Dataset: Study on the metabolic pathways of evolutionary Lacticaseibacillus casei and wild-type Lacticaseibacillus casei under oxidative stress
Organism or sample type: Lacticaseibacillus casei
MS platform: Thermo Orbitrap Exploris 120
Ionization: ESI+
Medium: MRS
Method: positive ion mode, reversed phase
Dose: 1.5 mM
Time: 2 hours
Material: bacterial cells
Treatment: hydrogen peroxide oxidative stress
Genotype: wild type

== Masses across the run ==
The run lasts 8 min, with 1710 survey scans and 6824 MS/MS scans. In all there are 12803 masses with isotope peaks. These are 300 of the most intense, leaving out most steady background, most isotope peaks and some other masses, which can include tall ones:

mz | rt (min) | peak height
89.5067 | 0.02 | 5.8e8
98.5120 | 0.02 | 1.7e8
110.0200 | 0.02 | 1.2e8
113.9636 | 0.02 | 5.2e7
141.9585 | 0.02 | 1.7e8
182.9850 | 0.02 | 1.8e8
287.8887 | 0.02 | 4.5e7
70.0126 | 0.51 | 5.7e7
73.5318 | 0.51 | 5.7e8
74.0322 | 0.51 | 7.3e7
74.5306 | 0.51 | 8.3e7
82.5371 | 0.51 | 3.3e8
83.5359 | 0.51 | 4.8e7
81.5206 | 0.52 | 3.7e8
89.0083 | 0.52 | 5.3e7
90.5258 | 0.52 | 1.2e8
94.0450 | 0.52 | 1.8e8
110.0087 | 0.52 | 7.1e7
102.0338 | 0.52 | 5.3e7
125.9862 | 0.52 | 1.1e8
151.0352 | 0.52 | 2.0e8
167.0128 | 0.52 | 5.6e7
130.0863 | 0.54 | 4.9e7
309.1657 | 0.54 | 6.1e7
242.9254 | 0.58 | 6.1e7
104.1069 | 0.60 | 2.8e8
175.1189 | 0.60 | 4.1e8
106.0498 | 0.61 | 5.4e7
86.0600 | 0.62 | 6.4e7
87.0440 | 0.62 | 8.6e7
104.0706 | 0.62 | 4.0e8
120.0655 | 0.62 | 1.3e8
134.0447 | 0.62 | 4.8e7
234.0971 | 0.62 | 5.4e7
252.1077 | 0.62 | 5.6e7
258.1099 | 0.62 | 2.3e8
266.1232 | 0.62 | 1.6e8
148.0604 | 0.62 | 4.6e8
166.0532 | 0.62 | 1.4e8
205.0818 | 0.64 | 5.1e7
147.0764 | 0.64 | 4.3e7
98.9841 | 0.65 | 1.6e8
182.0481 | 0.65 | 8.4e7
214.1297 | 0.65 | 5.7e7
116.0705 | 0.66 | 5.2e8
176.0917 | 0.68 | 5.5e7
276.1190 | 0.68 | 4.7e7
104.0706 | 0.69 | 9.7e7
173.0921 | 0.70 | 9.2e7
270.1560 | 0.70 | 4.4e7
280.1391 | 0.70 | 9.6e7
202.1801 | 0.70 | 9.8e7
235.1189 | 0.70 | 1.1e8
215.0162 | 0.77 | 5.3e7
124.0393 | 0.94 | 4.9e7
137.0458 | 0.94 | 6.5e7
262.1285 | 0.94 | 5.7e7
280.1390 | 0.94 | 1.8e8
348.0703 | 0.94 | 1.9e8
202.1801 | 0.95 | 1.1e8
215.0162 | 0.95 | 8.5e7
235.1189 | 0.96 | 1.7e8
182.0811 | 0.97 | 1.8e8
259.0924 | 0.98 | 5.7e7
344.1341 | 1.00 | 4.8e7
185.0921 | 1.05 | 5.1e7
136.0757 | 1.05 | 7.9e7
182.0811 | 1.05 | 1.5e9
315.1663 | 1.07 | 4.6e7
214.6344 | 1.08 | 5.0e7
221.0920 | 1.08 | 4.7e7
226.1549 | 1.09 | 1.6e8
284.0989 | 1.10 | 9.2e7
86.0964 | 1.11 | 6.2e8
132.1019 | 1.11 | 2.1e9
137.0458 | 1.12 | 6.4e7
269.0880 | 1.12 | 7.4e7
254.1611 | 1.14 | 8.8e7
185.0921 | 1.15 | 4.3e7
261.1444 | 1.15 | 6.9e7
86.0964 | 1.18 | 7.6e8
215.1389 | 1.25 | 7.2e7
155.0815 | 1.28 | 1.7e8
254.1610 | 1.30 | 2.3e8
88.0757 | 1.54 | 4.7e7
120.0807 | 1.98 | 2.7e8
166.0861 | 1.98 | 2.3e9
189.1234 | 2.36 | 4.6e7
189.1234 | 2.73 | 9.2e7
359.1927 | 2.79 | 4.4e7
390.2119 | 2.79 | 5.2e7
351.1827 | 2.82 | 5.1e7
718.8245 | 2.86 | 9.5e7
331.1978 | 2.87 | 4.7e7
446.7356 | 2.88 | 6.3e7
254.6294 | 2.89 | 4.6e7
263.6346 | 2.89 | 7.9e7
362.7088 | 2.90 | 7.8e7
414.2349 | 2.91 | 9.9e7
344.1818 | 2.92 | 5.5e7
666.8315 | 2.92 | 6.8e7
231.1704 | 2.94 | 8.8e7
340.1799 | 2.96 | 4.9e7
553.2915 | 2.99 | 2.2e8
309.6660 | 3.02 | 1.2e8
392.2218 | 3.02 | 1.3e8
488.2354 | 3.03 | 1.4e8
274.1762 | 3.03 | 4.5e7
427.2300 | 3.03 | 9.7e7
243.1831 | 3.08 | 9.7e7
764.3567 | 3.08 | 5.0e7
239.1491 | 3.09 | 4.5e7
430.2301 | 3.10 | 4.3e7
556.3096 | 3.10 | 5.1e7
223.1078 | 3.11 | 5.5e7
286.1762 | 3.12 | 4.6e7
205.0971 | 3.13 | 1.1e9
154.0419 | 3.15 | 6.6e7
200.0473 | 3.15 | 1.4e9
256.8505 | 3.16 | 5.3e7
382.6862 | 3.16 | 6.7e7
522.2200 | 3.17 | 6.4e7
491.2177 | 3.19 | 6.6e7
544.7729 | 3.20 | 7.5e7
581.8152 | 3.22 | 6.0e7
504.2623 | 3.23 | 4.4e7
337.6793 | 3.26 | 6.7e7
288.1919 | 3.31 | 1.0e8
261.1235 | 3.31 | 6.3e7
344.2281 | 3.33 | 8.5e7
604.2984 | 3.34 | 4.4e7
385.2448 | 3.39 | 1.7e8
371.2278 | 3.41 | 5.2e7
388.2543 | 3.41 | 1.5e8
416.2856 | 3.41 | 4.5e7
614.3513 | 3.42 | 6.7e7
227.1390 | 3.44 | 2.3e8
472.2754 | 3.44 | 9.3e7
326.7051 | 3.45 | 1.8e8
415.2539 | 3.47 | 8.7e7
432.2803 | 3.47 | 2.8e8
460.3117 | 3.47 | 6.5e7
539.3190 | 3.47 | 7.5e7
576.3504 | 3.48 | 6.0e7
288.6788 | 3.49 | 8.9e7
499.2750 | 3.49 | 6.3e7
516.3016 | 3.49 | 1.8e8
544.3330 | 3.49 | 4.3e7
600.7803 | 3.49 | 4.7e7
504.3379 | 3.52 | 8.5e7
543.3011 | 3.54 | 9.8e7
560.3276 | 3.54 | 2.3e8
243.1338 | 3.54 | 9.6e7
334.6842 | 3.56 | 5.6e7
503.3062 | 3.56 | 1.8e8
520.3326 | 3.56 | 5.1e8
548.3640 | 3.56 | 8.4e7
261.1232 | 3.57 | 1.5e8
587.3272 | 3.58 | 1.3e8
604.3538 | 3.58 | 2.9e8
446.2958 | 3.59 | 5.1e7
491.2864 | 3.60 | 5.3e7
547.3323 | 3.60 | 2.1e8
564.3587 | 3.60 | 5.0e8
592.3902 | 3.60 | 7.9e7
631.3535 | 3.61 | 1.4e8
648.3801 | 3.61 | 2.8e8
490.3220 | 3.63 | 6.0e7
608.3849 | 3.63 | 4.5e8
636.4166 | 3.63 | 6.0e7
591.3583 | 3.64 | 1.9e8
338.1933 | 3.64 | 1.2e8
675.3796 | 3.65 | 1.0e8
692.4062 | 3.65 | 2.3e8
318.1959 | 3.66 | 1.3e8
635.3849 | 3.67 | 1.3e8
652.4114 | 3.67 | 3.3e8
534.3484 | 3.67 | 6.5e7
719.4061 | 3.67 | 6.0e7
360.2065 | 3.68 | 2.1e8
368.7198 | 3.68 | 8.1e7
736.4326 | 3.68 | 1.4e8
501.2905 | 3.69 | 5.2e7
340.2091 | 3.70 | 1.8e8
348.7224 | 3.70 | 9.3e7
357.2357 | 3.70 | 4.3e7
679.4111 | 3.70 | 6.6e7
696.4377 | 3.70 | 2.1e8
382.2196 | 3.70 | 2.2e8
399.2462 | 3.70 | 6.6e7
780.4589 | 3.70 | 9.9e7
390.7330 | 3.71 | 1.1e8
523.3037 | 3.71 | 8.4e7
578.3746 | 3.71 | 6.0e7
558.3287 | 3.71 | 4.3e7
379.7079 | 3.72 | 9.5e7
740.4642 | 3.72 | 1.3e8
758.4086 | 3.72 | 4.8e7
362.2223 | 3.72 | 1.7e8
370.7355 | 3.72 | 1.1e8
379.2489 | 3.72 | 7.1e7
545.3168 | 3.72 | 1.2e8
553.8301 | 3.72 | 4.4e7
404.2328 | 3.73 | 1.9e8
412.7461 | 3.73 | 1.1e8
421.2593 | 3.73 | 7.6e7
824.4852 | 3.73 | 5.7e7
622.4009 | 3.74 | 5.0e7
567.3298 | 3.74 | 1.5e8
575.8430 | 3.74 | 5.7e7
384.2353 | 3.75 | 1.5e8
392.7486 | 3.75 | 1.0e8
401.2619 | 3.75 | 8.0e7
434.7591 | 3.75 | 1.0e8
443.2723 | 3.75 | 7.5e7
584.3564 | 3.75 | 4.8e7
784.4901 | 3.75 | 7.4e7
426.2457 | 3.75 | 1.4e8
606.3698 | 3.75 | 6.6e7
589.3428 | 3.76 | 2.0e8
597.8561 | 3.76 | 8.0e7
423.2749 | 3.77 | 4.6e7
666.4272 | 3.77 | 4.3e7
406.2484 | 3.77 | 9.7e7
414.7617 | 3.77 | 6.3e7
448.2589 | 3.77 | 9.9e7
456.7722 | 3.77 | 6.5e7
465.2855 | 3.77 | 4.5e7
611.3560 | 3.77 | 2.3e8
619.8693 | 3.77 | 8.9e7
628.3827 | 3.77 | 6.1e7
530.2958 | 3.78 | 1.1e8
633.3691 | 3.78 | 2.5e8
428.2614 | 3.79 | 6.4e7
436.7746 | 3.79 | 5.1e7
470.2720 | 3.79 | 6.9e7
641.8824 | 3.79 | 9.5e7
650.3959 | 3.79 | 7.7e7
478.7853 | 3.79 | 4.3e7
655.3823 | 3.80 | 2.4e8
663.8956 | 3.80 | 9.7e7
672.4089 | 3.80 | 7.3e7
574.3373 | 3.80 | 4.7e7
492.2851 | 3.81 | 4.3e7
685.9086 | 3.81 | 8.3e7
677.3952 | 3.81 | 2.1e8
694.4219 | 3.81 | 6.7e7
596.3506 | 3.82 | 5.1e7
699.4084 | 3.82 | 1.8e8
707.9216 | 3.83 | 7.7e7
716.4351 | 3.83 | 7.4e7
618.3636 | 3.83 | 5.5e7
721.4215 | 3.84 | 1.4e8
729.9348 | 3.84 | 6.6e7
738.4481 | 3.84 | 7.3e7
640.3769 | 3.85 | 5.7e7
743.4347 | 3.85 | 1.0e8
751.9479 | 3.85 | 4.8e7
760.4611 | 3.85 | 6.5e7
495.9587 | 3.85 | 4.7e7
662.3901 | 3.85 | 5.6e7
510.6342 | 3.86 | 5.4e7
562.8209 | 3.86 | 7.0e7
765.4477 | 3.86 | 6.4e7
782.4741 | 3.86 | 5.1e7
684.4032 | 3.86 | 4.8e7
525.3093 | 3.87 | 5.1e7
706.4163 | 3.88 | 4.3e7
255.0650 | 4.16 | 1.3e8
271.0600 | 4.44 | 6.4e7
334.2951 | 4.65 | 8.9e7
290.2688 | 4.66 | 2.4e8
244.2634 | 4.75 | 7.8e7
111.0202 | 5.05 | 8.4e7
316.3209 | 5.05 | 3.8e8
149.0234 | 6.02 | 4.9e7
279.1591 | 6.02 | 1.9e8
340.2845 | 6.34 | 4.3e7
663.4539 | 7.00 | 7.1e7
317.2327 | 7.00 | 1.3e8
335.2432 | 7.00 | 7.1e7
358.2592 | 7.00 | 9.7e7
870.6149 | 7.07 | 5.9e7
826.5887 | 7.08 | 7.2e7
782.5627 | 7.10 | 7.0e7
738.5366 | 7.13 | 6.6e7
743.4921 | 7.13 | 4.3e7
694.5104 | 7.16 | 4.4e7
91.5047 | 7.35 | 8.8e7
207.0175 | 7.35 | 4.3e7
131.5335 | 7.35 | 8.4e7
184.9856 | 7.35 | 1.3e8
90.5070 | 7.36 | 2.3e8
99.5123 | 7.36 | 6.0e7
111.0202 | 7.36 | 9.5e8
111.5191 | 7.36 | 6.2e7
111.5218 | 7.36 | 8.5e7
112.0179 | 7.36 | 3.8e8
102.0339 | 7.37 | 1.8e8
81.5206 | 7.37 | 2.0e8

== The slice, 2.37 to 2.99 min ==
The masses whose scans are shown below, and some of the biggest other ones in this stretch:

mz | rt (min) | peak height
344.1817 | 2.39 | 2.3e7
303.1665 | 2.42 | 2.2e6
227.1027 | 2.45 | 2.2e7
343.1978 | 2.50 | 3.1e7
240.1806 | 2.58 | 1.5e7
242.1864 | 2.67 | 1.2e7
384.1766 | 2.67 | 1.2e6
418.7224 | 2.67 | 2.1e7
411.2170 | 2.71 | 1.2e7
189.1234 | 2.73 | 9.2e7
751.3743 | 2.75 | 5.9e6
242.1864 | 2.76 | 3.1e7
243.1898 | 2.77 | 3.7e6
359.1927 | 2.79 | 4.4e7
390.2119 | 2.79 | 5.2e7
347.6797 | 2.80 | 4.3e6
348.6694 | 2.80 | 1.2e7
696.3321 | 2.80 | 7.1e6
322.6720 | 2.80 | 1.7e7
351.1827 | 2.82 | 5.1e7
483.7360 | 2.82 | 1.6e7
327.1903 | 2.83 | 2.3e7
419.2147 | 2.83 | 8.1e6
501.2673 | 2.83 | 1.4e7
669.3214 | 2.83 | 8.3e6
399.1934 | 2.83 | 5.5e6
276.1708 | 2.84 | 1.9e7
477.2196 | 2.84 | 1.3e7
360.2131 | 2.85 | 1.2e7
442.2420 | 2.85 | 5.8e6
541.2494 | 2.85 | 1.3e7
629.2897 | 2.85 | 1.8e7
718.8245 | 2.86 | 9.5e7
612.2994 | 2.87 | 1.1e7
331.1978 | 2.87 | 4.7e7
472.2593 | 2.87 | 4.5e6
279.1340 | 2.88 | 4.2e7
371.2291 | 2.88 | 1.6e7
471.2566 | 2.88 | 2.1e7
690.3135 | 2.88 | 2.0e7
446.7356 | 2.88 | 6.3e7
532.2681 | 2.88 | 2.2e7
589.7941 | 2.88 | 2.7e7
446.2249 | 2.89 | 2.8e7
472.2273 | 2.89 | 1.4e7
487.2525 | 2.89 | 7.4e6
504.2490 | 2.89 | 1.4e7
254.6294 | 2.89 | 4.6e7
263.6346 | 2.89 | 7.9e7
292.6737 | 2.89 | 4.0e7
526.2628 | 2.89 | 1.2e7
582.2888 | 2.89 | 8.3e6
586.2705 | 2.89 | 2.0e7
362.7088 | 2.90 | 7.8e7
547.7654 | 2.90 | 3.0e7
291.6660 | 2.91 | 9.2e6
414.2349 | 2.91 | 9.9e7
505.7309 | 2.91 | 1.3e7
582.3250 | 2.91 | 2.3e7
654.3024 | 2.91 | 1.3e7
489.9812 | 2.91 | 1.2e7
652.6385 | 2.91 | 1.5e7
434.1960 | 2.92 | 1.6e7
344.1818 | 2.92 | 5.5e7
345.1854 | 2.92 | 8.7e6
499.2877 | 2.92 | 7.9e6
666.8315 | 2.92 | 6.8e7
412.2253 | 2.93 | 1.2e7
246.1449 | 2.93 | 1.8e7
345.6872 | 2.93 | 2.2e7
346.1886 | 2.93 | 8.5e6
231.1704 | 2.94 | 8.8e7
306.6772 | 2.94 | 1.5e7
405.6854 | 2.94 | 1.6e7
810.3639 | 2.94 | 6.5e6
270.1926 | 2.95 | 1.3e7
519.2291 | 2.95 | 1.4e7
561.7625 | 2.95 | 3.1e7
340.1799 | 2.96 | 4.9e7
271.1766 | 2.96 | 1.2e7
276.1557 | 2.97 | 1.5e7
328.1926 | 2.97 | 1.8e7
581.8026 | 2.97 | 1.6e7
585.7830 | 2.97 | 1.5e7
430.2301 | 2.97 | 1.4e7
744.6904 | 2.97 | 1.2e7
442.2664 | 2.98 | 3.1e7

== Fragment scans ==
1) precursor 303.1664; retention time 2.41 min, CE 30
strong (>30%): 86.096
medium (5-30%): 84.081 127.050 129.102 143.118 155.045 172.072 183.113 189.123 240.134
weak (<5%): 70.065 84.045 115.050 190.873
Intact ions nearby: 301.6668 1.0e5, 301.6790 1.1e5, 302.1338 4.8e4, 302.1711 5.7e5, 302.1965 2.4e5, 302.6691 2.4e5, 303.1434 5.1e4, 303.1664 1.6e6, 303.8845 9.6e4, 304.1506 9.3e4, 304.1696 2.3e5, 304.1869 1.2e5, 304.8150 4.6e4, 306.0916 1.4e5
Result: Likely formula C12H22N4O5 ([M+H]+, ion C12H23N4O5+). Confidence 0.99.
Peak assignments:
- m/z 240.134 C11H18N3O3+ (CH5NO2 lost)
- m/z 189.123 C8H17N2O3+
- m/z 183.113 C9H15N2O2+
- m/z 172.072 C6H10N3O3+
- m/z 155.045 C6H7N2O3+
- m/z 143.118 C7H15N2O+
- m/z 129.102 C6H13N2O+
- m/z 127.050 C5H7N2O2+
- m/z 115.050 C4H7N2O2+
- m/z 86.096 C5H12N+
- m/z 84.081 C5H10N+
- m/z 84.045 C4H6NO+
- m/z 70.065 C4H8N+

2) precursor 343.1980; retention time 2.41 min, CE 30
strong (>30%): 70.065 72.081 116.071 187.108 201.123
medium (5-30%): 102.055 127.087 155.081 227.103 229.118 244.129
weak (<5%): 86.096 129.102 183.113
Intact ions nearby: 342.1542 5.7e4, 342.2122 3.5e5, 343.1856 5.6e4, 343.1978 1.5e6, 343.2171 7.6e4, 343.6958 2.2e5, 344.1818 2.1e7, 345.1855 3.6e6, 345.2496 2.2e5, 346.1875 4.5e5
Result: Likely formula C15H26N4O5 ([M+H]+, ion C15H27N4O5+). Confidence 0.99. Likely class: Polypeptides.
Peak assignments:
- m/z 244.129 C10H18N3O4+ (C5H9NO lost)
- m/z 229.118 C10H17N2O4+
- m/z 227.103 C10H15N2O4+
- m/z 201.123 C9H17N2O3+
- m/z 187.108 C8H15N2O3+
- m/z 155.081 C7H11N2O2+
- m/z 127.087 C6H11N2O+
- m/z 116.071 C5H10NO2+
- m/z 102.055 C4H8NO2+
- m/z 72.081 C4H10N+
- m/z 70.065 C4H8N+

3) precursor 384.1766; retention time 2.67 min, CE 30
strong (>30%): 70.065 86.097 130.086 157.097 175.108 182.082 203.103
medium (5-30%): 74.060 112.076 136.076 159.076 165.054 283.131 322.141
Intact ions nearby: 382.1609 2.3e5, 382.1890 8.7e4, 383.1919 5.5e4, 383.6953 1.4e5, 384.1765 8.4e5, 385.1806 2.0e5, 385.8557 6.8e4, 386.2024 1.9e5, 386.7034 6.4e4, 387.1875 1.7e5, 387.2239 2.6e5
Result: Likely Thr-Thr-Tyr, CC(O)C(N)C(=O)NC(C(=O)NC(Cc1ccc(O)cc1)C(=O)O)C(C)O or a close isomer (C17H25N3O7, [M+H]+). Confidence 0.72.
Peak assignments:
- m/z 283.131 C16H17N3O2+•
- m/z 203.103 C8H15N2O4+
- m/z 182.082 C9H12NO3+
- m/z 175.108 C7H15N2O3+
- m/z 165.054 C9H9O3+
- m/z 159.076 C6H11N2O3+
- m/z 157.097 C7H13N2O2+
- m/z 136.076 C8H10NO+
- m/z 130.086 C6H12NO2+
- m/z 112.076 C6H10NO+
- m/z 86.097 C5H12N+
- m/z 74.060 C3H8NO+
- m/z 70.065 C4H8N+

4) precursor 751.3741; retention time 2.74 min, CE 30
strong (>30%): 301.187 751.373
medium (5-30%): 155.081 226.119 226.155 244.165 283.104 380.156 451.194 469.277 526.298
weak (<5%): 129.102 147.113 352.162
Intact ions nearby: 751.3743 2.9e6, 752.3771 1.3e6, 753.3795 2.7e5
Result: Likely formula C32H50N10O11 ([M+H]+, ion C32H51N10O11+). Confidence 0.71.
Peak assignments:
- m/z 751.373 precursor
- m/z 451.194 C19H27N6O7+
- m/z 380.156 C16H22N5O6+
- m/z 352.162 C15H22N5O5+
- m/z 301.187 C13H25N4O4+
- m/z 244.165 C11H22N3O3+
- m/z 226.155 C11H20N3O2+
- m/z 226.119 C10H16N3O3+
- m/z 155.081 C7H11N2O2+
- m/z 147.113 C6H15N2O2+
- m/z 129.102 C6H13N2O+

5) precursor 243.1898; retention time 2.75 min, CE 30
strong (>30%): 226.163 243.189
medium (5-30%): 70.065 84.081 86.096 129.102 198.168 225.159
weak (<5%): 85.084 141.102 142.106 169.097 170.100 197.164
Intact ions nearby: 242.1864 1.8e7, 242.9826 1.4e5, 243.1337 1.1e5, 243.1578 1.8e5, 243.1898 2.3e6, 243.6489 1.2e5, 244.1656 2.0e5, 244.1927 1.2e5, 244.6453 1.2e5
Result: The ion is C12H24N3O2+. The selected precursor is its M+1 isotope peak.

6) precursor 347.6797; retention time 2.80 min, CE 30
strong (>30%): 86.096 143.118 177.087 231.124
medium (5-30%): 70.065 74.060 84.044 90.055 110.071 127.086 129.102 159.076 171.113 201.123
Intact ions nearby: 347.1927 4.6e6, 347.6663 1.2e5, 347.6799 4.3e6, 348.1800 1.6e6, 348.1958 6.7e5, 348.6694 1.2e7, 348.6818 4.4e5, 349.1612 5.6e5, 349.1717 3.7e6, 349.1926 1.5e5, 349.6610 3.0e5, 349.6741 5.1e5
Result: Low-mass fragments fit 143.118 C7H15N2O+, 129.102 C6H13N2O+, 127.086 C6H11N2O+, 110.071 C5H8N3+, 90.055 C3H8NO2+, 86.096 C5H12N+, 84.044 C4H6NO+, 74.060 C3H8NO+, 70.065 C4H8N+. Possible markers: 110.071 (histidine immonium), 86.096 (leucine or isoleucine immonium), 70.065 (proline immonium). The spectrum may be mixed.

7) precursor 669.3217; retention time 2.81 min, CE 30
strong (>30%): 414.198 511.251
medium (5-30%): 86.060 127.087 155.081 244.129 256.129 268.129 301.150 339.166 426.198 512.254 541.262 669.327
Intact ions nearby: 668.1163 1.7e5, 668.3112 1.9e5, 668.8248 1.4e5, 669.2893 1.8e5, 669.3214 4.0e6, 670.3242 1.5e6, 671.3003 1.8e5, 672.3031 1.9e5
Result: Low-mass fragments fit 155.081 C7H11N2O2+, 127.087 C6H11N2O+, 86.060 C4H8NO+. Tentative formulas, best first: C31H46N6NaO9+, score 0.25.

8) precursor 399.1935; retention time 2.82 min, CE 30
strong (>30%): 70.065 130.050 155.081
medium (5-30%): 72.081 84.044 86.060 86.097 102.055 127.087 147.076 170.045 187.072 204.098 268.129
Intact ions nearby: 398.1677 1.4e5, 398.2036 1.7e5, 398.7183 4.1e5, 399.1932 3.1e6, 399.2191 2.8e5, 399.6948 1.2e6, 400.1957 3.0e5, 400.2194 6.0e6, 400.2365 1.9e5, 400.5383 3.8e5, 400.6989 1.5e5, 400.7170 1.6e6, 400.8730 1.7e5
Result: Low-mass fragments fit 170.045 C7H8NO4+, 155.081 C7H11N2O2+, 147.076 C5H11N2O3+, 130.050 C5H8NO3+, 127.087 C6H11N2O+, 102.055 C4H8NO2+, 86.097 C5H12N+, 86.060 C4H8NO+, 84.044 C4H6NO+, 72.081 C4H10N+, 70.065 C4H8N+. Possible markers: 84.044 (glutamate or glutamine fragment), 70.065 (proline immonium).

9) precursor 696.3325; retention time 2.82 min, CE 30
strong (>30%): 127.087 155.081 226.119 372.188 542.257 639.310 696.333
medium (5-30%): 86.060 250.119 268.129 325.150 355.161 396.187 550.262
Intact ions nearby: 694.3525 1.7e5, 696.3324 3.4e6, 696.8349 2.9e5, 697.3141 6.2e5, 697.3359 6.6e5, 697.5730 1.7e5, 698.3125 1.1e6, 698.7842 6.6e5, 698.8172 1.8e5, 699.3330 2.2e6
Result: Likely formula C29H45N9O11 ([M+H]+, ion C29H46N9O11+). Confidence 0.83.
Chance of each structure for C29H45N9O11 [M+H]+:
- CC(NC(=O)CNC(=O)C(CCC(N)=O)NC(=O)C1CCCN1C(=O)CNC(=O)C1CC(O)CN1C(=O)C1CCCN1C(=O)CN)C(=O)O (in silico) 0.21
- not listed 0.79
Peak assignments:
- m/z 696.333 precursor
- m/z 639.310 C27H43N8O10+ (C2H3NO lost)
- m/z 550.262 C24H36N7O8+
- m/z 542.257 C22H36N7O9+
- m/z 372.188 C15H26N5O6+
- m/z 355.161 C15H23N4O6+
- m/z 325.150 C14H21N4O5+
- m/z 268.129 C12H18N3O4+
- m/z 250.119 C12H16N3O3+
- m/z 226.119 C10H16N3O3+
- m/z 155.081 C7H11N2O2+
- m/z 127.087 C6H11N2O+
- m/z 86.060 C4H8NO+

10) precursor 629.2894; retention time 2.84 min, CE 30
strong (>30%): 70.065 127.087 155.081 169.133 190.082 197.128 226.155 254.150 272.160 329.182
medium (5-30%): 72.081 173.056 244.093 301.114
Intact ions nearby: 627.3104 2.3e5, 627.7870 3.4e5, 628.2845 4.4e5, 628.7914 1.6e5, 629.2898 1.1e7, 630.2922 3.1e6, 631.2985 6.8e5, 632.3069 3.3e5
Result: Likely formula C25H40N8O11 ([M+H]+, ion C25H41N8O11+). Confidence 0.78.
Chance of each structure for C25H40N8O11 [M+H]+:
- CC(C)C(NC(=O)C1CCCN1C(=O)CNC(=O)C(CCC(N)=O)NC(=O)C(CC(=O)O)NC(=O)CN)C(=O)NCC(=O)O (in silico) 0.17
- not listed 0.83
Peak assignments:
- m/z 329.182 C14H25N4O5+
- m/z 301.114 C11H17N4O6+
- m/z 272.160 C12H22N3O4+
- m/z 254.150 C12H20N3O3+
- m/z 244.093 C9H14N3O5+
- m/z 226.155 C11H20N3O2+
- m/z 197.128 C10H17N2O2+
- m/z 190.082 C6H12N3O4+
- m/z 173.056 C6H9N2O4+
- m/z 169.133 C9H17N2O+
- m/z 155.081 C7H11N2O2+
- m/z 127.087 C6H11N2O+
- m/z 72.081 C4H10N+
- m/z 70.065 C4H8N+

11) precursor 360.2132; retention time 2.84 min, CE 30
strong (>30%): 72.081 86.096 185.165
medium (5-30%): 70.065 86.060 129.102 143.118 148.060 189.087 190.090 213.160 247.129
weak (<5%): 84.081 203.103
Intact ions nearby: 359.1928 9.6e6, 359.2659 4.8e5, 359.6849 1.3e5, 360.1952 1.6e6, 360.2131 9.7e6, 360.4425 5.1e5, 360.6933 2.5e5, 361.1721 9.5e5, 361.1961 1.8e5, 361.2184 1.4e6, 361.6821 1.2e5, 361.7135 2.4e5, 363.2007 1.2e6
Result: Likely formula C16H29N3O6 ([M+H]+, ion C16H30N3O6+). Confidence 0.96. Likely class: Polypeptides.
Chance of each structure for C16H29N3O6 [M+H]+:
- Leu-Val-Glu, CC(C)CC(N)C(=O)NC(C(=O)NC(CCC(=O)O)C(=O)O)C(C)C 0.18
- Ile-Val-Glu, CCC(C)C(N)C(=O)NC(C(=O)NC(CCC(=O)O)C(=O)O)C(C)C 0.09
- Val-Leu-Glu, CC(C)CC(NC(=O)C(N)C(C)C)C(=O)NC(CCC(=O)O)C(=O)O 0.04
- not listed 0.69
Peak assignments:
- m/z 247.129 C10H19N2O5+
- m/z 213.160 C11H21N2O2+
- m/z 189.087 C7H13N2O4+
- m/z 185.165 C10H21N2O+
- m/z 148.060 C5H10NO4+
- m/z 143.118 C7H15N2O+
- m/z 129.102 C6H13N2O+
- m/z 86.096 C5H12N+
- m/z 86.060 C4H8NO+
- m/z 84.081 C5H10N+
- m/z 72.081 C4H10N+
- m/z 70.065 C4H8N+

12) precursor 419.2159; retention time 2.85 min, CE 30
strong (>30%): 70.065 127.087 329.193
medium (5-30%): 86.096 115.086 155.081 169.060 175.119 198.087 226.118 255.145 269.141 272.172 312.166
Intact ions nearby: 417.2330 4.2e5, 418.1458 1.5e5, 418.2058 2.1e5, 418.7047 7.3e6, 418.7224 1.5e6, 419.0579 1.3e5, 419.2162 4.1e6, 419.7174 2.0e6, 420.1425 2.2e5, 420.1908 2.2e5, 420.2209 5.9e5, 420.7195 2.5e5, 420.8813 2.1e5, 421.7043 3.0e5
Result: Low-mass fragments fit 169.060 C7H9N2O3+, 155.081 C7H11N2O2+, 127.087 C6H11N2O+, 115.086 C5H11N2O+, 86.096 C5H12N+, 70.065 C4H8N+. Possible markers: 70.065 (proline immonium). The spectrum may be mixed.

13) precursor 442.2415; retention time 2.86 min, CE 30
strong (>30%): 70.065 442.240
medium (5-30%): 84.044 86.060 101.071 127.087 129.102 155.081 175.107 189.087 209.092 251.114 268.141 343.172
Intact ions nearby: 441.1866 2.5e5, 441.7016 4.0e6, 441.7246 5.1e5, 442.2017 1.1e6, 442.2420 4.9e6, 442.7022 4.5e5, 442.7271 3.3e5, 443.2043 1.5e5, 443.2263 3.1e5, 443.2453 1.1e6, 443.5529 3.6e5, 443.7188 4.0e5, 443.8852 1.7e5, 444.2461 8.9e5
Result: Low-mass fragments fit 155.081 C7H11N2O2+, 129.102 C6H13N2O+, 127.087 C6H11N2O+, 101.071 C4H9N2O+, 86.060 C4H8NO+, 84.044 C4H6NO+, 70.065 C4H8N+. Possible markers: 70.065 (proline immonium). The spectrum may be mixed.

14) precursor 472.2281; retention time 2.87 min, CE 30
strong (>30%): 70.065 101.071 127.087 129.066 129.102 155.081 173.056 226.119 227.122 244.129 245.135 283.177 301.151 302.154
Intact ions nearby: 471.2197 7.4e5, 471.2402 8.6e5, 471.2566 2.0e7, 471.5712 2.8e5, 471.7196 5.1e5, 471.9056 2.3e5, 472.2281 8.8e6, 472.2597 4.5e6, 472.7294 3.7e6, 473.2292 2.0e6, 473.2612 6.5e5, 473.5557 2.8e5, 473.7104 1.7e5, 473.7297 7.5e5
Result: Low-mass fragments fit 173.056 C6H9N2O4+, 155.081 C7H11N2O2+, 129.102 C6H13N2O+, 129.066 C5H9N2O2+, 127.087 C6H11N2O+, 101.071 C4H9N2O+, 70.065 C4H8N+. Possible markers: 70.065 (proline immonium). The spectrum may be mixed.

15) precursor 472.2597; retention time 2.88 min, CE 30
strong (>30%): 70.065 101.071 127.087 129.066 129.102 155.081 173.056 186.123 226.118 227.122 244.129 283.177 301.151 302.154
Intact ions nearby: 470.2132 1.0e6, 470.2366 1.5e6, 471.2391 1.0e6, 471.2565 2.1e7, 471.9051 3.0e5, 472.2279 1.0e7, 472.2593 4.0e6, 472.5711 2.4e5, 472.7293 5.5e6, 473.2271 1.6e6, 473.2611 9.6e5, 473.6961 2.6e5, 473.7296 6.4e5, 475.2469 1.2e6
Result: Likely formula C20H34N6O7 ([M+H]+, ion C20H35N6O7+). Confidence 0.85. Likely class: Polypeptides. The selected precursor is its M+1 isotope peak. The spectrum may be mixed.

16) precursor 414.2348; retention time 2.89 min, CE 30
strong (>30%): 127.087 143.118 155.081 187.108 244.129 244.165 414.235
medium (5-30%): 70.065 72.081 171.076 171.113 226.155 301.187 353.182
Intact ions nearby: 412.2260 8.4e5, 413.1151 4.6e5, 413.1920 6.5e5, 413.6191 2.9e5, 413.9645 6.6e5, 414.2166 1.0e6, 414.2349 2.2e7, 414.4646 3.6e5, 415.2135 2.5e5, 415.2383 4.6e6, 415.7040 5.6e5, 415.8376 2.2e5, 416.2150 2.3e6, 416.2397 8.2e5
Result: Likely CC(N)C(=O)NC(C(=O)NCC(=O)N1CCCC1C(=O)NC(C)C(=O)O)C(C)C or a close isomer (C18H31N5O6, [M+H]+). Confidence 0.71. Likely class: Polypeptides.
Peak assignments:
- m/z 414.235 precursor
- m/z 353.182 C16H25N4O5+ (C2H7NO lost)
- m/z 301.187 C13H25N4O4+
- m/z 244.165 C11H22N3O3+
- m/z 244.129 C10H18N3O4+
- m/z 226.155 C11H20N3O2+
- m/z 187.108 C8H15N2O3+
- m/z 171.113 C8H15N2O2+
- m/z 171.076 C7H11N2O3+
- m/z 155.081 C7H11N2O2+
- m/z 143.118 C7H15N2O+
- m/z 127.087 C6H11N2O+
- m/z 72.081 C4H10N+
- m/z 70.065 C4H8N+

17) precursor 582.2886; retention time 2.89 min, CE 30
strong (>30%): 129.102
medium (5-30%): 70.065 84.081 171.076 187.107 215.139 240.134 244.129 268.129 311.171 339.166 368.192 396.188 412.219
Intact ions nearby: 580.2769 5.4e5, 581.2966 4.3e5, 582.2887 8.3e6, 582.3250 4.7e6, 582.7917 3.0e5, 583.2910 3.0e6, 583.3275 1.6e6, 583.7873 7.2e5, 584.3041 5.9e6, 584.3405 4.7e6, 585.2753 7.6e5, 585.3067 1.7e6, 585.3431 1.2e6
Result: Low-mass fragments fit 171.076 C7H11N2O3+, 129.102 C6H13N2O+, 84.081 C5H10N+, 70.065 C4H8N+. Possible markers: 70.065 (proline immonium). Tentative formulas, best first: C25H40N7O9+, score 0.22.

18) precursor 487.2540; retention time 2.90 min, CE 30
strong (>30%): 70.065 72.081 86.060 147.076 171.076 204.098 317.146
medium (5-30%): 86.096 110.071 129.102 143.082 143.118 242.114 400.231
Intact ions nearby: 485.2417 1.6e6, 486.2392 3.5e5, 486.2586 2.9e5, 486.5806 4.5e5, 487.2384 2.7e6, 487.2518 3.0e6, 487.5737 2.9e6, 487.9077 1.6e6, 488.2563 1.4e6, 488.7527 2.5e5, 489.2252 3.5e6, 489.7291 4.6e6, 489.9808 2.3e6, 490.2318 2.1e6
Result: Low-mass fragments fit 171.076 C7H11N2O3+, 147.076 C5H11N2O3+, 143.118 C7H15N2O+, 143.082 C6H11N2O2+, 129.102 C6H13N2O+, 110.071 C5H8N3+, 86.096 C5H12N+, 86.060 C4H8NO+, 72.081 C4H10N+, 70.065 C4H8N+. Possible markers: 70.065 (proline immonium). The spectrum may be mixed.

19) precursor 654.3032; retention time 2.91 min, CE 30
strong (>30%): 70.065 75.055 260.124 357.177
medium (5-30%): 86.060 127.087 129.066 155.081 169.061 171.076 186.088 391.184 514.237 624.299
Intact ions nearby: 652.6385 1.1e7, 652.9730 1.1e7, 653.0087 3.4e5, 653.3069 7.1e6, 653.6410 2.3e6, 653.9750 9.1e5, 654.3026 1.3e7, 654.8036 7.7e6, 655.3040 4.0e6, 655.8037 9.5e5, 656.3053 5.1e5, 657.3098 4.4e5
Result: Low-mass fragments fit 171.076 C7H11N2O3+, 169.061 C7H9N2O3+, 155.081 C7H11N2O2+, 129.066 C5H9N2O2+, 127.087 C6H11N2O+, 86.060 C4H8NO+, 75.055 C2H7N2O+, 70.065 C4H8N+. Possible markers: 70.065 (proline immonium).

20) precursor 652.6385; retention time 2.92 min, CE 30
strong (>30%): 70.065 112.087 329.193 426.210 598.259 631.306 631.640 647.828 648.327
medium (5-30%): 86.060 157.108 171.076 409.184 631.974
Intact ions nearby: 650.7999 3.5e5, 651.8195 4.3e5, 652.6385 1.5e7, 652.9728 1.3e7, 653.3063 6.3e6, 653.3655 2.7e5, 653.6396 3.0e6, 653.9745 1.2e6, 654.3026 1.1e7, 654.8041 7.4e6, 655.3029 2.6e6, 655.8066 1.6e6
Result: Reads as multiply charged ion. This ion alone may not settle the call. Confidence 0.90. The spectrum may be mixed.

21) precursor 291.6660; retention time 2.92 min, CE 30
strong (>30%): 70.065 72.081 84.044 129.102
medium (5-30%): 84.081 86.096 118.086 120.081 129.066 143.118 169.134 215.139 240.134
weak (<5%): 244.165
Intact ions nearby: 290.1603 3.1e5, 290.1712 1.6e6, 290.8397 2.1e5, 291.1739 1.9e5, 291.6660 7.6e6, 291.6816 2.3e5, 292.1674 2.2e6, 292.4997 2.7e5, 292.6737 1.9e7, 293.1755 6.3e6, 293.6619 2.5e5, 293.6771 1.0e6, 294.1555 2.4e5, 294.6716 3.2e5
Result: Low-mass fragments fit 86.096 C5H12N+, 84.081 C5H10N+, 84.044 C4H6NO+, 72.081 C4H10N+, 70.065 C4H8N+. Possible markers: 86.096 (leucine or isoleucine immonium), 84.081 (lysine or pipecolate immonium), 84.044 (glutamate or glutamine fragment).

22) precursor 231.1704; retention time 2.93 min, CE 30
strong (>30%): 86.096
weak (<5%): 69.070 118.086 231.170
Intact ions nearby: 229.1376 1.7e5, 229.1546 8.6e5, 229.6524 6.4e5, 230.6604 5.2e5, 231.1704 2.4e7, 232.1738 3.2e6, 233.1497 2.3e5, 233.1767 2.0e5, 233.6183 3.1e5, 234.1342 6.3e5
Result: [M+H]+ of C11H22N2O3; a weak lead is H-Ile-Val-OH, CCC(C)C(N)C(=O)NC(C(=O)O)C(C)C or something close to it. Confidence 0.52. Likely class: Carboxylic acids and derivatives.
Peak assignments:
- m/z 231.170 precursor
- m/z 86.096 C5H12N+

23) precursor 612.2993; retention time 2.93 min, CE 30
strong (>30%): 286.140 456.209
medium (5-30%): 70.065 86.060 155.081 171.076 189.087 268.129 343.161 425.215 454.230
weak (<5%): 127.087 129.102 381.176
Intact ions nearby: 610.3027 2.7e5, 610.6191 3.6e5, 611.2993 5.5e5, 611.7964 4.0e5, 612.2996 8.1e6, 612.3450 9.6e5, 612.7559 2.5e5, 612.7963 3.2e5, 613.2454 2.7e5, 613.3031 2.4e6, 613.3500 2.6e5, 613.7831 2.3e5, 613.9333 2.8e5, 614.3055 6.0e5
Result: Likely formula C26H41N7O10 ([M+H]+, ion C26H42N7O10+). This scan alone may not settle the call. Confidence 0.77.
Peak assignments:
- m/z 456.209 C19H30N5O8+
- m/z 454.230 C20H32N5O7+
- m/z 425.215 C18H29N6O6+
- m/z 343.161 C14H23N4O6+
- m/z 286.140 C12H20N3O5+
- m/z 268.129 C12H18N3O4+
- m/z 189.087 C7H13N2O4+
- m/z 171.076 C7H11N2O3+
- m/z 155.081 C7H11N2O2+
- m/z 86.060 C4H8NO+
- m/z 70.065 C4H8N+

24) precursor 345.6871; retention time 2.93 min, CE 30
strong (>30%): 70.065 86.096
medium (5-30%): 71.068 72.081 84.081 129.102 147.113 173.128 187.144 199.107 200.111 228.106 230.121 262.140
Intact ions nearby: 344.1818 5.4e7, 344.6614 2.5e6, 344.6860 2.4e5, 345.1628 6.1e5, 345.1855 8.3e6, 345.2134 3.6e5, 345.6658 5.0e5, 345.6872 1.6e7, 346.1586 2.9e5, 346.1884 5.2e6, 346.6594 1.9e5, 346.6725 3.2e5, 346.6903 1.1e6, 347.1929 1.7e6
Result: Reads as multiply charged ion. This ion alone may not settle the call. Confidence 0.90.

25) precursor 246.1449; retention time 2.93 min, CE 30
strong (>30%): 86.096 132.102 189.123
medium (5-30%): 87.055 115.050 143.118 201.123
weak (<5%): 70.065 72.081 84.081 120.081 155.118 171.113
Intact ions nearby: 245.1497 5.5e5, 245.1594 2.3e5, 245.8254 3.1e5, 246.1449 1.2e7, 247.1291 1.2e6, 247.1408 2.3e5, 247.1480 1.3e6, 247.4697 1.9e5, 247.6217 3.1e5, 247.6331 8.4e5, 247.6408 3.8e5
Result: [M+H]+ of C10H19N3O4; a weak lead is Gly-Gly-Leu, CC(C)CC(NC(=O)CNC(=O)CN)C(=O)O or something close to it. Confidence 0.62.
Peak assignments:
- m/z 201.123 C9H17N2O3+ (CH3NO lost)
- m/z 189.123 C8H17N2O3+ (C2H3NO lost)
- m/z 143.118 C7H15N2O+
- m/z 132.102 C6H14NO2+
- m/z 120.081 C8H10N+
- m/z 115.050 C4H7N2O2+
- m/z 87.055 C3H7N2O+
- m/z 86.096 C5H12N+

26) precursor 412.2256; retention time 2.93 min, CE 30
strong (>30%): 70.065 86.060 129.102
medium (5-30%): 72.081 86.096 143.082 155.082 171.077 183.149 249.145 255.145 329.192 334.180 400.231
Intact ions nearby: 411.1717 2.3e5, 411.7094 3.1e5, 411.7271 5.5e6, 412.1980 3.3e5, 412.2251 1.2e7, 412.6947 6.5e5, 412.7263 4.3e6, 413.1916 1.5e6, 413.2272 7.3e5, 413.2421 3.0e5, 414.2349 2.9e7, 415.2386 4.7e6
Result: Low-mass fragments fit 171.077 C7H11N2O3+, 155.082 C7H11N2O2+, 143.082 C6H11N2O2+, 129.102 C6H13N2O+, 86.096 C5H12N+, 86.060 C4H8NO+, 72.081 C4H10N+, 70.065 C4H8N+. Possible markers: 70.065 (proline immonium).

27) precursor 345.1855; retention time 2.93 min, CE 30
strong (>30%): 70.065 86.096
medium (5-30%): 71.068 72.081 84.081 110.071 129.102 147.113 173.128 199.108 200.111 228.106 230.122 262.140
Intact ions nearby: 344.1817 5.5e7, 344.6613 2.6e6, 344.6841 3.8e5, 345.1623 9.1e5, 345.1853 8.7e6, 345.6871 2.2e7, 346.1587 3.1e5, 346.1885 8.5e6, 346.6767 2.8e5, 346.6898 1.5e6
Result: [M+H]+ of C15H25N3O6; a weak lead is Pro-Glu-Val, CC(C)C(NC(=O)C(CCC(=O)O)NC(=O)C1CCCN1)C(=O)O or something close to it. The selected precursor is its M+1 isotope peak. Confidence 0.69. The spectrum may be mixed.

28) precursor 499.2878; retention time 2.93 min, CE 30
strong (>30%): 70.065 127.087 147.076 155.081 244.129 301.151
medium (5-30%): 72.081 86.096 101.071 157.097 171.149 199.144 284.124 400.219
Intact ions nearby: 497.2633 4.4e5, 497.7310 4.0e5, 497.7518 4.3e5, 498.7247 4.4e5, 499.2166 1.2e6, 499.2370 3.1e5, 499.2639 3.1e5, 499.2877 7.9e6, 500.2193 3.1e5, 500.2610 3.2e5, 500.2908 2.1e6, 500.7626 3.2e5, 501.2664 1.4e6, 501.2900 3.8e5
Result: Likely formula C22H38N6O7 ([M+H]+, ion C22H39N6O7+). Confidence 0.83. Likely class: Polypeptides.
Chance of each structure for C22H38N6O7 [M+H]+:
- CC(C)C(N)C(=O)NC(C(=O)NCC(=O)N1CCCC1C(=O)NC(CCC(N)=O)C(=O)O)C(C)C (in silico) 0.17
- not listed 0.83
Peak assignments:
- m/z 400.219 C17H30N5O6+ (C5H9NO lost)
- m/z 301.151 C12H21N4O5+
- m/z 284.124 C12H18N3O5+
- m/z 244.129 C10H18N3O4+
- m/z 199.144 C10H19N2O2+
- m/z 171.149 C9H19N2O+
- m/z 157.097 C7H13N2O2+
- m/z 155.081 C7H11N2O2+
- m/z 147.076 C5H11N2O3+
- m/z 127.087 C6H11N2O+
- m/z 101.071 C4H9N2O+
- m/z 86.096 C5H12N+
- m/z 72.081 C4H10N+
- m/z 70.065 C4H8N+

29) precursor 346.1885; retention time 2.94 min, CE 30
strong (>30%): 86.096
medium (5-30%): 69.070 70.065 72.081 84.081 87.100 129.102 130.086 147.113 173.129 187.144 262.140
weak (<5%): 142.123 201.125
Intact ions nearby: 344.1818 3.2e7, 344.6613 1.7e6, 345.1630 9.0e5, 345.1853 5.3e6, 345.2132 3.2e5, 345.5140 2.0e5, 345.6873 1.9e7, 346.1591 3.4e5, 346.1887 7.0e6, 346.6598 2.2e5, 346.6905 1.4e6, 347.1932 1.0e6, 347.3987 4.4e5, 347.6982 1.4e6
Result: [M+H]+ of C15H25N3O6; a weak lead is Pro-Glu-Val, CC(C)C(NC(=O)C(CCC(=O)O)NC(=O)C1CCCN1)C(=O)O or something close to it. The selected precursor is its M+2 isotope peak. Confidence 0.52. The spectrum may be mixed.

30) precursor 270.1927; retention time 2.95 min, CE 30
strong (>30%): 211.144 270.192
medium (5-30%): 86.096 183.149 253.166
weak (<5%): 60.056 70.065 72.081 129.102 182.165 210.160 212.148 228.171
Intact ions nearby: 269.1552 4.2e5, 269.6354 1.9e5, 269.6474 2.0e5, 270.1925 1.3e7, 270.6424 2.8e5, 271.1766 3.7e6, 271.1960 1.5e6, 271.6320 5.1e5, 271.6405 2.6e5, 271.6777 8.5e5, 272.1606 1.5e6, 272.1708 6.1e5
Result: [M+H]+ of C12H23N5O2; a weak lead is cyclo(L-Leu-Arg), CC(C)CC1NC(=O)C(CCCNC(=N)N)NC1=O or something close to it. Confidence 0.51. Likely class: Carboxylic acids and derivatives.
Chance of each structure for C12H23N5O2 [M+H]+:
- cyclo(L-Leu-Arg), CC(C)CC1NC(=O)C(CCCNC(=N)N)NC1=O 0.36
- CCC(C)C1NC(=O)C(CCCNC(=N)N)NC1=O (in silico) 0.08
- not listed 0.56
Peak assignments:
- m/z 270.192 precursor
- m/z 253.166 C12H21N4O2+ (NH3 lost)
- m/z 211.144 C11H19N2O2+ (CH5N3 lost)
- m/z 183.149 C10H19N2O+ (C2H5N3O lost)
- m/z 86.096 C5H12N+
- m/z 70.065 C4H8N+

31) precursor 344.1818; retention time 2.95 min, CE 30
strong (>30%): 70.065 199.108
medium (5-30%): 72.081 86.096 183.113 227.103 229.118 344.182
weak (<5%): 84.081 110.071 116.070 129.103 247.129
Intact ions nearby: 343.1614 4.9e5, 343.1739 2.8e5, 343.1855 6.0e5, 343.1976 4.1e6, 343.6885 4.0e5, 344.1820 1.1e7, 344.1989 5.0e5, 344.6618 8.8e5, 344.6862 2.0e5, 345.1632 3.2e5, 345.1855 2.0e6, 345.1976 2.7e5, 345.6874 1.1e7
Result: Likely Pro-Glu-Val, CC(C)C(NC(=O)C(CCC(=O)O)NC(=O)C1CCCN1)C(=O)O or a close isomer (C15H25N3O6, [M+H]+). Confidence 0.76.
Peak assignments:
- m/z 344.182 precursor
- m/z 229.118 C10H17N2O4+
- m/z 227.103 C10H15N2O4+
- m/z 199.108 C9H15N2O3+
- m/z 183.113 C9H15N2O2+
- m/z 86.096 C5H12N+
- m/z 72.081 C4H10N+
- m/z 70.065 C4H8N+

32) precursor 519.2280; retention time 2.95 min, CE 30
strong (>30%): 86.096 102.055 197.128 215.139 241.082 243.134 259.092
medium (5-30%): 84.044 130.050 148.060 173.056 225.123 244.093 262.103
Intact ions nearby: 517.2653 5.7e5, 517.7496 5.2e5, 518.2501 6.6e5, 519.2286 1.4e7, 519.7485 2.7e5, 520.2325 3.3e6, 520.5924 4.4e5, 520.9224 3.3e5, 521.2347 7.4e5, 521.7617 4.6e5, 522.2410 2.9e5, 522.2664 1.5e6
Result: Likely formula C21H34N4O11 ([M+H]+, ion C21H35N4O11+). Confidence 0.98. Likely class: Polypeptides.
Chance of each structure for C21H34N4O11 [M+H]+:
- CC(C)CC(NC(=O)C(N)CCC(=O)O)C(=O)NC(CCC(=O)O)C(=O)NC(CCC(=O)O)C(=O)O (in silico) 0.15
- not listed 0.85
Peak assignments:
- m/z 262.103 C9H16N3O6+
- m/z 259.092 C10H15N2O6+
- m/z 244.093 C9H14N3O5+
- m/z 243.134 C11H19N2O4+
- m/z 241.082 C10H13N2O5+
- m/z 225.123 C11H17N2O3+
- m/z 215.139 C10H19N2O3+
- m/z 197.128 C10H17N2O2+
- m/z 173.056 C6H9N2O4+
- m/z 148.060 C5H10NO4+
- m/z 130.050 C5H8NO3+
- m/z 102.055 C4H8NO2+
- m/z 86.096 C5H12N+
- m/z 84.044 C4H6NO+

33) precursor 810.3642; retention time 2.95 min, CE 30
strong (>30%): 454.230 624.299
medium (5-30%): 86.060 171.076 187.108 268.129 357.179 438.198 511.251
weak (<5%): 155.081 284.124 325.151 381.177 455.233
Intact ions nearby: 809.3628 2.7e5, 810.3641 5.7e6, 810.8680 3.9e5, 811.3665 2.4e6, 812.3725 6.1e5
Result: Likely formula C34H51N9O14 ([M+H]+, ion C34H52N9O14+). Confidence 0.73.
Chance of each structure for C34H51N9O14 [M+H]+:
- CC(NC(=O)C1CCCN1C(=O)CNC(=O)C1CC(O)CN1C(=O)C1CCCN1C(=O)CNC(=O)C1CC(O)CN1C(=O)C(CCC(=O)O)NC(=O)CN)C(=O)O (in silico) 0.14
- not listed 0.86
Peak assignments:
- m/z 511.251 C22H35N6O8+
- m/z 438.198 C19H28N5O7+
- m/z 357.179 C16H21N8O2+
- m/z 284.124 C12H18N3O5+
- m/z 268.129 C12H18N3O4+
- m/z 187.108 C8H15N2O3+
- m/z 171.076 C7H11N2O3+
- m/z 86.060 C4H8NO+

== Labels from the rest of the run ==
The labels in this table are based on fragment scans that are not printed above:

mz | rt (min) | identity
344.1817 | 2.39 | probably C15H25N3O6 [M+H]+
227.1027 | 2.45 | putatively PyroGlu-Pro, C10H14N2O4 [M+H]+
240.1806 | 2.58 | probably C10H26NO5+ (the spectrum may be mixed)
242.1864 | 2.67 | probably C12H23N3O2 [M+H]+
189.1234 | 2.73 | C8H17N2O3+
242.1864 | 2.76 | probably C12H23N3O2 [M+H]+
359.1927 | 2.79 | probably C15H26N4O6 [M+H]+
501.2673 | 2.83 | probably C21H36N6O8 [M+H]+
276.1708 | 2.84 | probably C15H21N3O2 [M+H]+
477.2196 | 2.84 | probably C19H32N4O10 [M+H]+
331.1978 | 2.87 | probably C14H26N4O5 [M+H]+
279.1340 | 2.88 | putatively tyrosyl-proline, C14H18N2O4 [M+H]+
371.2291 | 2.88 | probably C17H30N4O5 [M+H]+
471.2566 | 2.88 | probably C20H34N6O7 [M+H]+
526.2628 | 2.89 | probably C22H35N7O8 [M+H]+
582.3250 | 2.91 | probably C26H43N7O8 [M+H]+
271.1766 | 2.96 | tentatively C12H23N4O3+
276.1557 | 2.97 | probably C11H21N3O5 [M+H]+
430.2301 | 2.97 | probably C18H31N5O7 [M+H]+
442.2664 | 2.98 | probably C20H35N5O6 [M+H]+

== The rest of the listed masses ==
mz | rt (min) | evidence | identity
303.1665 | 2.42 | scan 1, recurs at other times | probably C12H22N4O5 [M+H]+ (perhaps background, or a peak's tail)
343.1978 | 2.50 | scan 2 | probably C15H26N4O5 [M+H]+
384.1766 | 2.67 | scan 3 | likely Thr-Thr-Tyr or an isomer, C17H25N3O7 [M+H]+
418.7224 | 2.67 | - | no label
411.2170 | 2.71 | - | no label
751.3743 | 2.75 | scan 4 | probably C32H50N10O11 [M+H]+
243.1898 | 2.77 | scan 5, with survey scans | probably an isotope peak of 242.1864
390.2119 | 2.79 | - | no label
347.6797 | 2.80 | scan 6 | no label
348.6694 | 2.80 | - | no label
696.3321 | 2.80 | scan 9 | probably C29H45N9O11 [M+H]+
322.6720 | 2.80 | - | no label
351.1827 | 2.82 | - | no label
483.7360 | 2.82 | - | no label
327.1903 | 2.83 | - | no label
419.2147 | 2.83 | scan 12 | no label
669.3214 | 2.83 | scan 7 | no label
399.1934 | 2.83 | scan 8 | no label
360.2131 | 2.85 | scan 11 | probably C16H29N3O6 [M+H]+
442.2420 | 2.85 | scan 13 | no label
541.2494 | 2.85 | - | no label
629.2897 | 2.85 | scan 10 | probably C25H40N8O11 [M+H]+
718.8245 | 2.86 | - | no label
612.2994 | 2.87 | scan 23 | probably C26H41N7O10 [M+H]+
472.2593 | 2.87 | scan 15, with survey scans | probably an isotope peak of 471.2566
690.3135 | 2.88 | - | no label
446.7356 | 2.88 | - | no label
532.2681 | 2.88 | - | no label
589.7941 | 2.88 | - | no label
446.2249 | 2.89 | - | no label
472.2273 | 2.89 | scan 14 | no label
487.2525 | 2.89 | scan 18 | no label
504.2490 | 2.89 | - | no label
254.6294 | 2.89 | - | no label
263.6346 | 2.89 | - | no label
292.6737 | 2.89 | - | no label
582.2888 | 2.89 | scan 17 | no label
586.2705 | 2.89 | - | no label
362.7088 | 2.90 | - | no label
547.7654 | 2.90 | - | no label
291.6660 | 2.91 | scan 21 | no label
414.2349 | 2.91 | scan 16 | likely CC(N)C(=O)NC(C(=O)NCC(=O)N1CCCC1C(=O)NC(C)C(=O)O)C(C)C or an isomer, C18H31N5O6 [M+H]+
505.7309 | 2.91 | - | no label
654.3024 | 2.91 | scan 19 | no label
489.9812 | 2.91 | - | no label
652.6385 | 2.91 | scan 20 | probably a multiply charged ion
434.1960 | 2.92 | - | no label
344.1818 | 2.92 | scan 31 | likely Pro-Glu-Val or an isomer, C15H25N3O6 [M+H]+
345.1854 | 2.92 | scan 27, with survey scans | probably an isotope peak of 344.1818
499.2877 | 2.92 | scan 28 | probably C22H38N6O7 [M+H]+
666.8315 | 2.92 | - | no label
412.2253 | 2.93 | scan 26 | no label
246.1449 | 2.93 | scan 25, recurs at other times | tentatively Gly-Gly-Leu or an isomer, C10H19N3O4 [M+H]+ (perhaps background, or a peak's tail)
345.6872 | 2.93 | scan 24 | probably a multiply charged ion
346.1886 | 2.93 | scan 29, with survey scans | probably an isotope peak of 345.6872
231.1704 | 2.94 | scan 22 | tentatively H-Ile-Val-OH or an isomer, C11H22N2O3 [M+H]+
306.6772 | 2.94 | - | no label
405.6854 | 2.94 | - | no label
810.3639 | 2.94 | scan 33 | probably C34H51N9O14 [M+H]+
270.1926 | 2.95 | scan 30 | tentatively cyclo(L-Leu-Arg) or an isomer, C12H23N5O2 [M+H]+
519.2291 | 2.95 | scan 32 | probably C21H34N4O11 [M+H]+
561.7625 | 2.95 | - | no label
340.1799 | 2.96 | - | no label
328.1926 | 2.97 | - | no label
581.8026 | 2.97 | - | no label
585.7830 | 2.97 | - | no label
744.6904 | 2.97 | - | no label